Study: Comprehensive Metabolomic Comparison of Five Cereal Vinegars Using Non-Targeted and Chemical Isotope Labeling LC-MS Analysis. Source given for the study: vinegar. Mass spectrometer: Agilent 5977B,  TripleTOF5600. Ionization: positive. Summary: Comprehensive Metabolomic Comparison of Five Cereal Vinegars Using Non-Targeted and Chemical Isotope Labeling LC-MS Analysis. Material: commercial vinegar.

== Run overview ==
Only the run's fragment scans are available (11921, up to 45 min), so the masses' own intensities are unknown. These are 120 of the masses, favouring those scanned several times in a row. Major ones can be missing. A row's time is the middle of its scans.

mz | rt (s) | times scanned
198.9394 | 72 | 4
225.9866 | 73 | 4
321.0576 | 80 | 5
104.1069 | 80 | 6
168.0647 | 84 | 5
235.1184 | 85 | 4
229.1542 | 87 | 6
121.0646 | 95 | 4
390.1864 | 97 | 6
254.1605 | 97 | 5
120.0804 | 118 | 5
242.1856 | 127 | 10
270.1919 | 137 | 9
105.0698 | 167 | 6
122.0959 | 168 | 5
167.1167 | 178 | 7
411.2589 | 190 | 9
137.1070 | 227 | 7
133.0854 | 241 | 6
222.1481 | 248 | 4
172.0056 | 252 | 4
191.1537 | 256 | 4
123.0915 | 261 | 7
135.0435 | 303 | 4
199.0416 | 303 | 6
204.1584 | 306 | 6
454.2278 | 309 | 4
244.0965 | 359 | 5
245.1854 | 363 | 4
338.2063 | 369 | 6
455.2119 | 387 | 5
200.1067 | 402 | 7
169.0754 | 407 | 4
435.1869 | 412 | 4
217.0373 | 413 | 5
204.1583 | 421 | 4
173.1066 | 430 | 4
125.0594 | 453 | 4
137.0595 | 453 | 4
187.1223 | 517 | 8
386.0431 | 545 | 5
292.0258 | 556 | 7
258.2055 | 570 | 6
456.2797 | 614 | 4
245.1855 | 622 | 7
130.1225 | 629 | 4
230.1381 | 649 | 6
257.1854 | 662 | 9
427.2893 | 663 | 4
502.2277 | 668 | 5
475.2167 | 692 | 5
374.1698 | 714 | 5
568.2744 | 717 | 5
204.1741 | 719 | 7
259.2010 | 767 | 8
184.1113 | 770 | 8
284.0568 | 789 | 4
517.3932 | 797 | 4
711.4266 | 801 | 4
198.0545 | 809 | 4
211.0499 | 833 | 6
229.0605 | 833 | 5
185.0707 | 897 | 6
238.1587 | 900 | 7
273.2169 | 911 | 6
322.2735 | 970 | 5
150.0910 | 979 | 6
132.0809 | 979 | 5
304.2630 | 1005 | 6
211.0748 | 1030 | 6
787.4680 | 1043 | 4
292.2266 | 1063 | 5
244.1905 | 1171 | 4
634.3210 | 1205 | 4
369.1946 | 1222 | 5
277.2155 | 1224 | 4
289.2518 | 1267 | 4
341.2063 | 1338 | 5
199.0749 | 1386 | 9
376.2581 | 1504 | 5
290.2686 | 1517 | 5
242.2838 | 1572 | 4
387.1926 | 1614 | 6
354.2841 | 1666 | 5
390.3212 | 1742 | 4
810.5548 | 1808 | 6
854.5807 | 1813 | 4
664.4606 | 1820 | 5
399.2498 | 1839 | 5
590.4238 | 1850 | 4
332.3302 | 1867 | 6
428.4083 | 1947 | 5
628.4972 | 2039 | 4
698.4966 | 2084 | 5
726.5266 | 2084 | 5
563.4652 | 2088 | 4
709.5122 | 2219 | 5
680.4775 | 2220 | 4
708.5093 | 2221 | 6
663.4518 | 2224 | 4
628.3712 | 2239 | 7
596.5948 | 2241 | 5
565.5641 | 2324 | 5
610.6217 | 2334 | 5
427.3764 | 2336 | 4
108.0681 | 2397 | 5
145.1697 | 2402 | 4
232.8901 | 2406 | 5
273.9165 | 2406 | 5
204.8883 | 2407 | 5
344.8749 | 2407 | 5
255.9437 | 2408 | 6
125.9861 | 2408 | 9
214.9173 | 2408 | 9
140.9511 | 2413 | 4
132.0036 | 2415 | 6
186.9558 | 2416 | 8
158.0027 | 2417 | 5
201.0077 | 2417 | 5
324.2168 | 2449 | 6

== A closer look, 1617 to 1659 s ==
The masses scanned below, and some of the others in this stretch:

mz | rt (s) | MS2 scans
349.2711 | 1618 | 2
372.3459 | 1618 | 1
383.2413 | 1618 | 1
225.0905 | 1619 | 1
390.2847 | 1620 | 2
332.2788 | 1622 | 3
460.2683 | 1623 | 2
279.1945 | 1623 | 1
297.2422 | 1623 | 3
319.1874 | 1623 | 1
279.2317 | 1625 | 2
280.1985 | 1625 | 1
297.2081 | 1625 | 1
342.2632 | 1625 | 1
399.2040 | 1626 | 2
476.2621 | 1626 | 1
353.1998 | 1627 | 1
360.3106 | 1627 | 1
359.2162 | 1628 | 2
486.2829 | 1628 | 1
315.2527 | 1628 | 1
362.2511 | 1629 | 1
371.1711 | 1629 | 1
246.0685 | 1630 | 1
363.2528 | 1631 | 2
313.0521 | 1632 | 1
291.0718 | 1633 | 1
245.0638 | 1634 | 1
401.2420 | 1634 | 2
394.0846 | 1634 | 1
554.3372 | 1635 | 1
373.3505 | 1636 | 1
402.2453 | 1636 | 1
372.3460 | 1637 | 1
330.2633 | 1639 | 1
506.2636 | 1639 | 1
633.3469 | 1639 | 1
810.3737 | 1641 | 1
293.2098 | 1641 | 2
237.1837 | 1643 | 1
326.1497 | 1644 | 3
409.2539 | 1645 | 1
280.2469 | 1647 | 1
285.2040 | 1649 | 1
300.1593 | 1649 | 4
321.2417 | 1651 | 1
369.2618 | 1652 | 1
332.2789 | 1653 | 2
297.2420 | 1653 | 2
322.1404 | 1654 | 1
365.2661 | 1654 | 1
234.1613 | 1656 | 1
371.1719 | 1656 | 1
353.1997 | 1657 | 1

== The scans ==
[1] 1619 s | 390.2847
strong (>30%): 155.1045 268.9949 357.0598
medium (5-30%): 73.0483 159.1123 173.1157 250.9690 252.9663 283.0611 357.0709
Tentative composition C20H40NO6+. This ion alone may not settle the call. Much of the strong signal is not assigned to this ion.

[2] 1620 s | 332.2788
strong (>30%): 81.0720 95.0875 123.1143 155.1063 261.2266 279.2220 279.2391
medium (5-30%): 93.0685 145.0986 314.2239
Tentative composition C18H38NO4+.

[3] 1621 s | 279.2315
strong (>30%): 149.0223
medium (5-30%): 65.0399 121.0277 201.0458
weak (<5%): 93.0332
Tentative composition C18H31O2+. This spectrum alone may not be enough to confirm it. Much of the strong signal is not assigned to this ion.

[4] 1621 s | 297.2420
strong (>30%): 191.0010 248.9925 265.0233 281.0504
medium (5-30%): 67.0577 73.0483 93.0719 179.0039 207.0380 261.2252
Likely siloxane background ion.

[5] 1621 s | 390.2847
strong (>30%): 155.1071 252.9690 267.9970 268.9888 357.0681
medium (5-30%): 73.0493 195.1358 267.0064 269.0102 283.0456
Tentative composition C20H40NO6+. This ion alone may not settle the call. Much of the strong signal is not assigned to this ion.

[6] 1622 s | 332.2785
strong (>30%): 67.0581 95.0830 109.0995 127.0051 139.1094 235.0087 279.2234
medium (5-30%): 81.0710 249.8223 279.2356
Tentative composition C18H38NO4+. Much of the strong signal is not assigned to this ion.

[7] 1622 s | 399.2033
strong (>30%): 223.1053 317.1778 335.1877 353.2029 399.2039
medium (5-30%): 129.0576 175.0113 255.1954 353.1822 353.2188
Neutral losses: CH2O2 + H2O to 335.1877.

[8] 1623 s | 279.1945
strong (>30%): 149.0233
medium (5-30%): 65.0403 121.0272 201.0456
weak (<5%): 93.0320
Candidate ion formulas, none certain: C17H27O3+ 0.12.

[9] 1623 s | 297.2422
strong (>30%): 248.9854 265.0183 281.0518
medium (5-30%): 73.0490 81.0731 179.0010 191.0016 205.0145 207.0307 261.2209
Likely siloxane background ion. This scan alone may not settle the call.

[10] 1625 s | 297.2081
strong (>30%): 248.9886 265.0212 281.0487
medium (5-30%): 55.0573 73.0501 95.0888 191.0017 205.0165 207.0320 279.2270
No confident match or formula.

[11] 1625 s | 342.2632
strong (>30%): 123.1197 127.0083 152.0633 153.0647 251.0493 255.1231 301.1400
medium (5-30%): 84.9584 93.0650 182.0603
Unknown.

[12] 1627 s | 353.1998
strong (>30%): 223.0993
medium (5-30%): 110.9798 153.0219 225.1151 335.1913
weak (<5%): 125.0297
Level 4: C22H26FN2O+.

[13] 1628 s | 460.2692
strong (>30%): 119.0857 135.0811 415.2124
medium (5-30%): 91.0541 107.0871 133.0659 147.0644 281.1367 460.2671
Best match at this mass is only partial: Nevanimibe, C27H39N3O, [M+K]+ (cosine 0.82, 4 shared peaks). Neutral losses: C2H7N to 415.2124. By mass alone: 135.0811 C9H11O+, 119.0857 C9H11+, 91.0541 C7H7+.

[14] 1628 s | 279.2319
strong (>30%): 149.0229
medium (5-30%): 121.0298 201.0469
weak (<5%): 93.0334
Tentative composition C18H31O2+. This ion alone may not settle the call. Much of the strong signal is not assigned to this ion.

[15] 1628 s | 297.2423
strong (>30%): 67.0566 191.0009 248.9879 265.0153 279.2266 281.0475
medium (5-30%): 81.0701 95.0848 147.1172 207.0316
Fragment formulas: 147.1172 C11H15+, 95.0848 C7H11+, 81.0701 C6H9+. Tentative composition C18H33O3+. Much of the strong signal is not assigned to this ion.

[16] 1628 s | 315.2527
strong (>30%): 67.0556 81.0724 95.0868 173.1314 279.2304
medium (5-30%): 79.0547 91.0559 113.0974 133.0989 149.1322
Tentative composition C18H35O4+. This ion alone may not settle the call.

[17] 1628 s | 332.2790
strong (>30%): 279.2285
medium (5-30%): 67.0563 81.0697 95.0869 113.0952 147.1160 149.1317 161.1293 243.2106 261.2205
Tentative composition C18H38NO4+. This scan alone may not settle the call. Much of the strong signal is not assigned to this ion.

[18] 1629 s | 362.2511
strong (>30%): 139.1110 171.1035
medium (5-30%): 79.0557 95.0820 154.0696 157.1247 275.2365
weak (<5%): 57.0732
Candidate ion formulas, none certain: C22H36NOS+ 0.13.

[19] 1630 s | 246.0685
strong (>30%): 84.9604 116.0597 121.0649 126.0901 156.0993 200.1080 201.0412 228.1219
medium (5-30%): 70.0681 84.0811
No annotation.

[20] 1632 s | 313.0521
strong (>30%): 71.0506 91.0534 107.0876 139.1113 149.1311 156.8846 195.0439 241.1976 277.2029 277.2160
No confident match or formula.

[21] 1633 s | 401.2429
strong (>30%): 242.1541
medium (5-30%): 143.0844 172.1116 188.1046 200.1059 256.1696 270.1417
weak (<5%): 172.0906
Assigned product ions: 256.1696 C17H22NO+, 242.1541 C16H20NO+, 200.1059 C13H14NO+, 172.1116 C12H14N+. Tentative composition C23H33N2O4+.

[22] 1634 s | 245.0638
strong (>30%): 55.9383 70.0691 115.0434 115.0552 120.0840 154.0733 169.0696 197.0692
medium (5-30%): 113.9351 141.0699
By mass alone: 141.0699 C11H9+, 115.0552 C9H7+.

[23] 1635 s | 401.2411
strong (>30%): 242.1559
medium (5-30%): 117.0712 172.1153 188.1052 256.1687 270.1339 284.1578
Tentative composition C23H33N2O4+.

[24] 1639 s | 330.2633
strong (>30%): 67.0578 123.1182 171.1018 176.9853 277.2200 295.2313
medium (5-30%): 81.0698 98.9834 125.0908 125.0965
Peaks explained: 171.1018 C9H15O3+, 125.0965 C8H13O+. Ion formula C18H36NO4+; adduct and structure open.

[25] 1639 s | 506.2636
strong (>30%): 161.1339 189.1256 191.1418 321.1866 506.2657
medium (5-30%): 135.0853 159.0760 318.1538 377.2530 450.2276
By mass alone: 159.0760 C6H11N2O3+.

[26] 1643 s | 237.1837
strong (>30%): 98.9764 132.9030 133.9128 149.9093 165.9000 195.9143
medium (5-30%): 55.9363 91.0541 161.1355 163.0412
Tentative composition C15H25O2+. Much of the strong signal is not assigned to this ion.

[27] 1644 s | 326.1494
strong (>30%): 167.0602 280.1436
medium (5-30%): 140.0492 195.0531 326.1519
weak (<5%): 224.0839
Fragment formulas: 280.1436 C17H18N3O+, 167.0602 C11H7N2+, 140.0492 C10H6N+. Likely formula C18H19N3O3 ([M+H]+, ion C18H20N3O3+).
Ranked candidates for C18H19N3O3 [M+H]+:
CCC(C)C(NC(=O)c1cc2c(cn1)[nH]c1ccccc12)C(=O)O 0.12
CCC(C)C(NC(=O)c1nccc2c1[nH]c1ccccc12)C(=O)O (in silico) 0.09
CC(C)CC(NC(=O)c1cc2c(cn1)[nH]c1ccccc12)C(=O)O 0.05
something else 0.74

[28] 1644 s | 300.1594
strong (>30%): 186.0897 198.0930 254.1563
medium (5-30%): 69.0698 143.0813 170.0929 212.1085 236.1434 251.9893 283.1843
Tentative composition C18H22NO3+. This scan alone may not settle the call.

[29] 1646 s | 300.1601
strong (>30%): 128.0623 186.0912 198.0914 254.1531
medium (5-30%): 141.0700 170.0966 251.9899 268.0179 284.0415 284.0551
Fragment formulas: 254.1531 C17H20NO+, 198.0914 C13H12NO+, 186.0912 C12H12NO+, 170.0966 C12H12N+, 141.0700 C11H9+. Likely formula C18H21NO3 ([M+H]+, ion C18H22NO3+).

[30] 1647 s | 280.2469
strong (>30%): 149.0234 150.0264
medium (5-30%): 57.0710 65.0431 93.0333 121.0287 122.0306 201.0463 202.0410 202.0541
Tentative composition C14H34NO4+. Much of the strong signal is not assigned to this ion.

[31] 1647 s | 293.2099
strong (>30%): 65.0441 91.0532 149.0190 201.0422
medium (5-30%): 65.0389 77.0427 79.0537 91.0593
By mass alone: 79.0537 C6H7+, 65.0389 C5H5+.

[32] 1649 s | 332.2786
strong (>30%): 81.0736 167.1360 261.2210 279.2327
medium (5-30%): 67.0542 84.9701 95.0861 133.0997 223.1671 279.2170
Assigned ions: 279.2327 C18H31O2+, 261.2210 C18H29O+, 95.0861 C7H11+, 67.0542 C5H7+. Tentative composition C18H38NO4+.

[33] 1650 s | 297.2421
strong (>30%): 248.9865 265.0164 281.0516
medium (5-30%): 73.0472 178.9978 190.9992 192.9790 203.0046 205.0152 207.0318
Likely siloxane background ion.

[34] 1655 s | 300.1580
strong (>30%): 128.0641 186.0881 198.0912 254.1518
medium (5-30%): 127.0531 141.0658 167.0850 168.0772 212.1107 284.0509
Ion formula C18H22NO3+; adduct and structure open. This scan alone may not settle the call.

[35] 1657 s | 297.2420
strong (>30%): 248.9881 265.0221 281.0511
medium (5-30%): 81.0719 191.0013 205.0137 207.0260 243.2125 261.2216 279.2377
Likely siloxane background ion. This scan alone may not settle the call.

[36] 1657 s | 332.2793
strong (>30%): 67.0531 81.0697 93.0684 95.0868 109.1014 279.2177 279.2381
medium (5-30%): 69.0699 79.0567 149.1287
Tentative composition C18H38NO4+. This scan alone may not settle the call.

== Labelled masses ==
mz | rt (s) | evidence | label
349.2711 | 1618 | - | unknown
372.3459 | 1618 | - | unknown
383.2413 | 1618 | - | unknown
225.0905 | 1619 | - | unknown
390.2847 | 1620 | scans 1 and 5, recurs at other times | tentatively C20H40NO6+ (the spectrum may be mixed) (perhaps background, or a peak's tail)
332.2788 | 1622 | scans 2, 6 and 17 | tentatively C18H38NO4+
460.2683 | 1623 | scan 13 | unknown
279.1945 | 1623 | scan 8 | unknown
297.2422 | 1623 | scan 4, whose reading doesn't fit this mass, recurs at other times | unknown (perhaps background, or a peak's tail)
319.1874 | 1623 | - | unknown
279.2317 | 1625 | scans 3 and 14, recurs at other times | tentatively C18H31O2+ (the spectrum may be mixed) (perhaps background, or a peak's tail)
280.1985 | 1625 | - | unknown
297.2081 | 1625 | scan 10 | unknown
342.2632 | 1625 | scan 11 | unknown
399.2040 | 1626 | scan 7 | unknown
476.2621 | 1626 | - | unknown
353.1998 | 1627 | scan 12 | C22H26FN2O+
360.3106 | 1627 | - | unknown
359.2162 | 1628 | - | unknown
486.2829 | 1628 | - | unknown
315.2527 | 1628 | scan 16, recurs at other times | tentatively C18H35O4+ (perhaps background, or a peak's tail)
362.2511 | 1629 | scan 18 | unknown
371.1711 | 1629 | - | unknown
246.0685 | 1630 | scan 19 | unknown
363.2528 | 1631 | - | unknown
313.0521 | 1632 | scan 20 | unknown
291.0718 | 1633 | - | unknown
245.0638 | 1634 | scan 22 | unknown
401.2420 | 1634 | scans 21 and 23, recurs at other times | tentatively C23H33N2O4+ (perhaps background, or a peak's tail)
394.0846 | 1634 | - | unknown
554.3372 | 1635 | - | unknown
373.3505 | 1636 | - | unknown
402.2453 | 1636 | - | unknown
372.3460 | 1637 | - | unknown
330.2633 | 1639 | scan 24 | probably C18H36NO4+
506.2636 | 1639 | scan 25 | unknown
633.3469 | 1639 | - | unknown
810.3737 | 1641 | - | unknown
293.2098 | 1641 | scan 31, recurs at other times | unknown (perhaps background, or a peak's tail)
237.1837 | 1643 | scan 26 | tentatively C15H25O2+ (the spectrum may be mixed)
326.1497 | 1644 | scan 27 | probably C18H19N3O3 [M+H]+
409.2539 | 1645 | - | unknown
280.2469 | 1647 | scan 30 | tentatively C14H34NO4+ (the spectrum may be mixed)
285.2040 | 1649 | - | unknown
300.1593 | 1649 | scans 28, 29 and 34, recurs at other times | probably C18H21NO3 [M+H]+ (perhaps background, or a peak's tail)
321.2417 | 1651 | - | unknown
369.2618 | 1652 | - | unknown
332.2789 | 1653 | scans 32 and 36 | tentatively C18H38NO4+
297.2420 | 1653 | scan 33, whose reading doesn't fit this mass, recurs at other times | unknown (perhaps background, or a peak's tail)
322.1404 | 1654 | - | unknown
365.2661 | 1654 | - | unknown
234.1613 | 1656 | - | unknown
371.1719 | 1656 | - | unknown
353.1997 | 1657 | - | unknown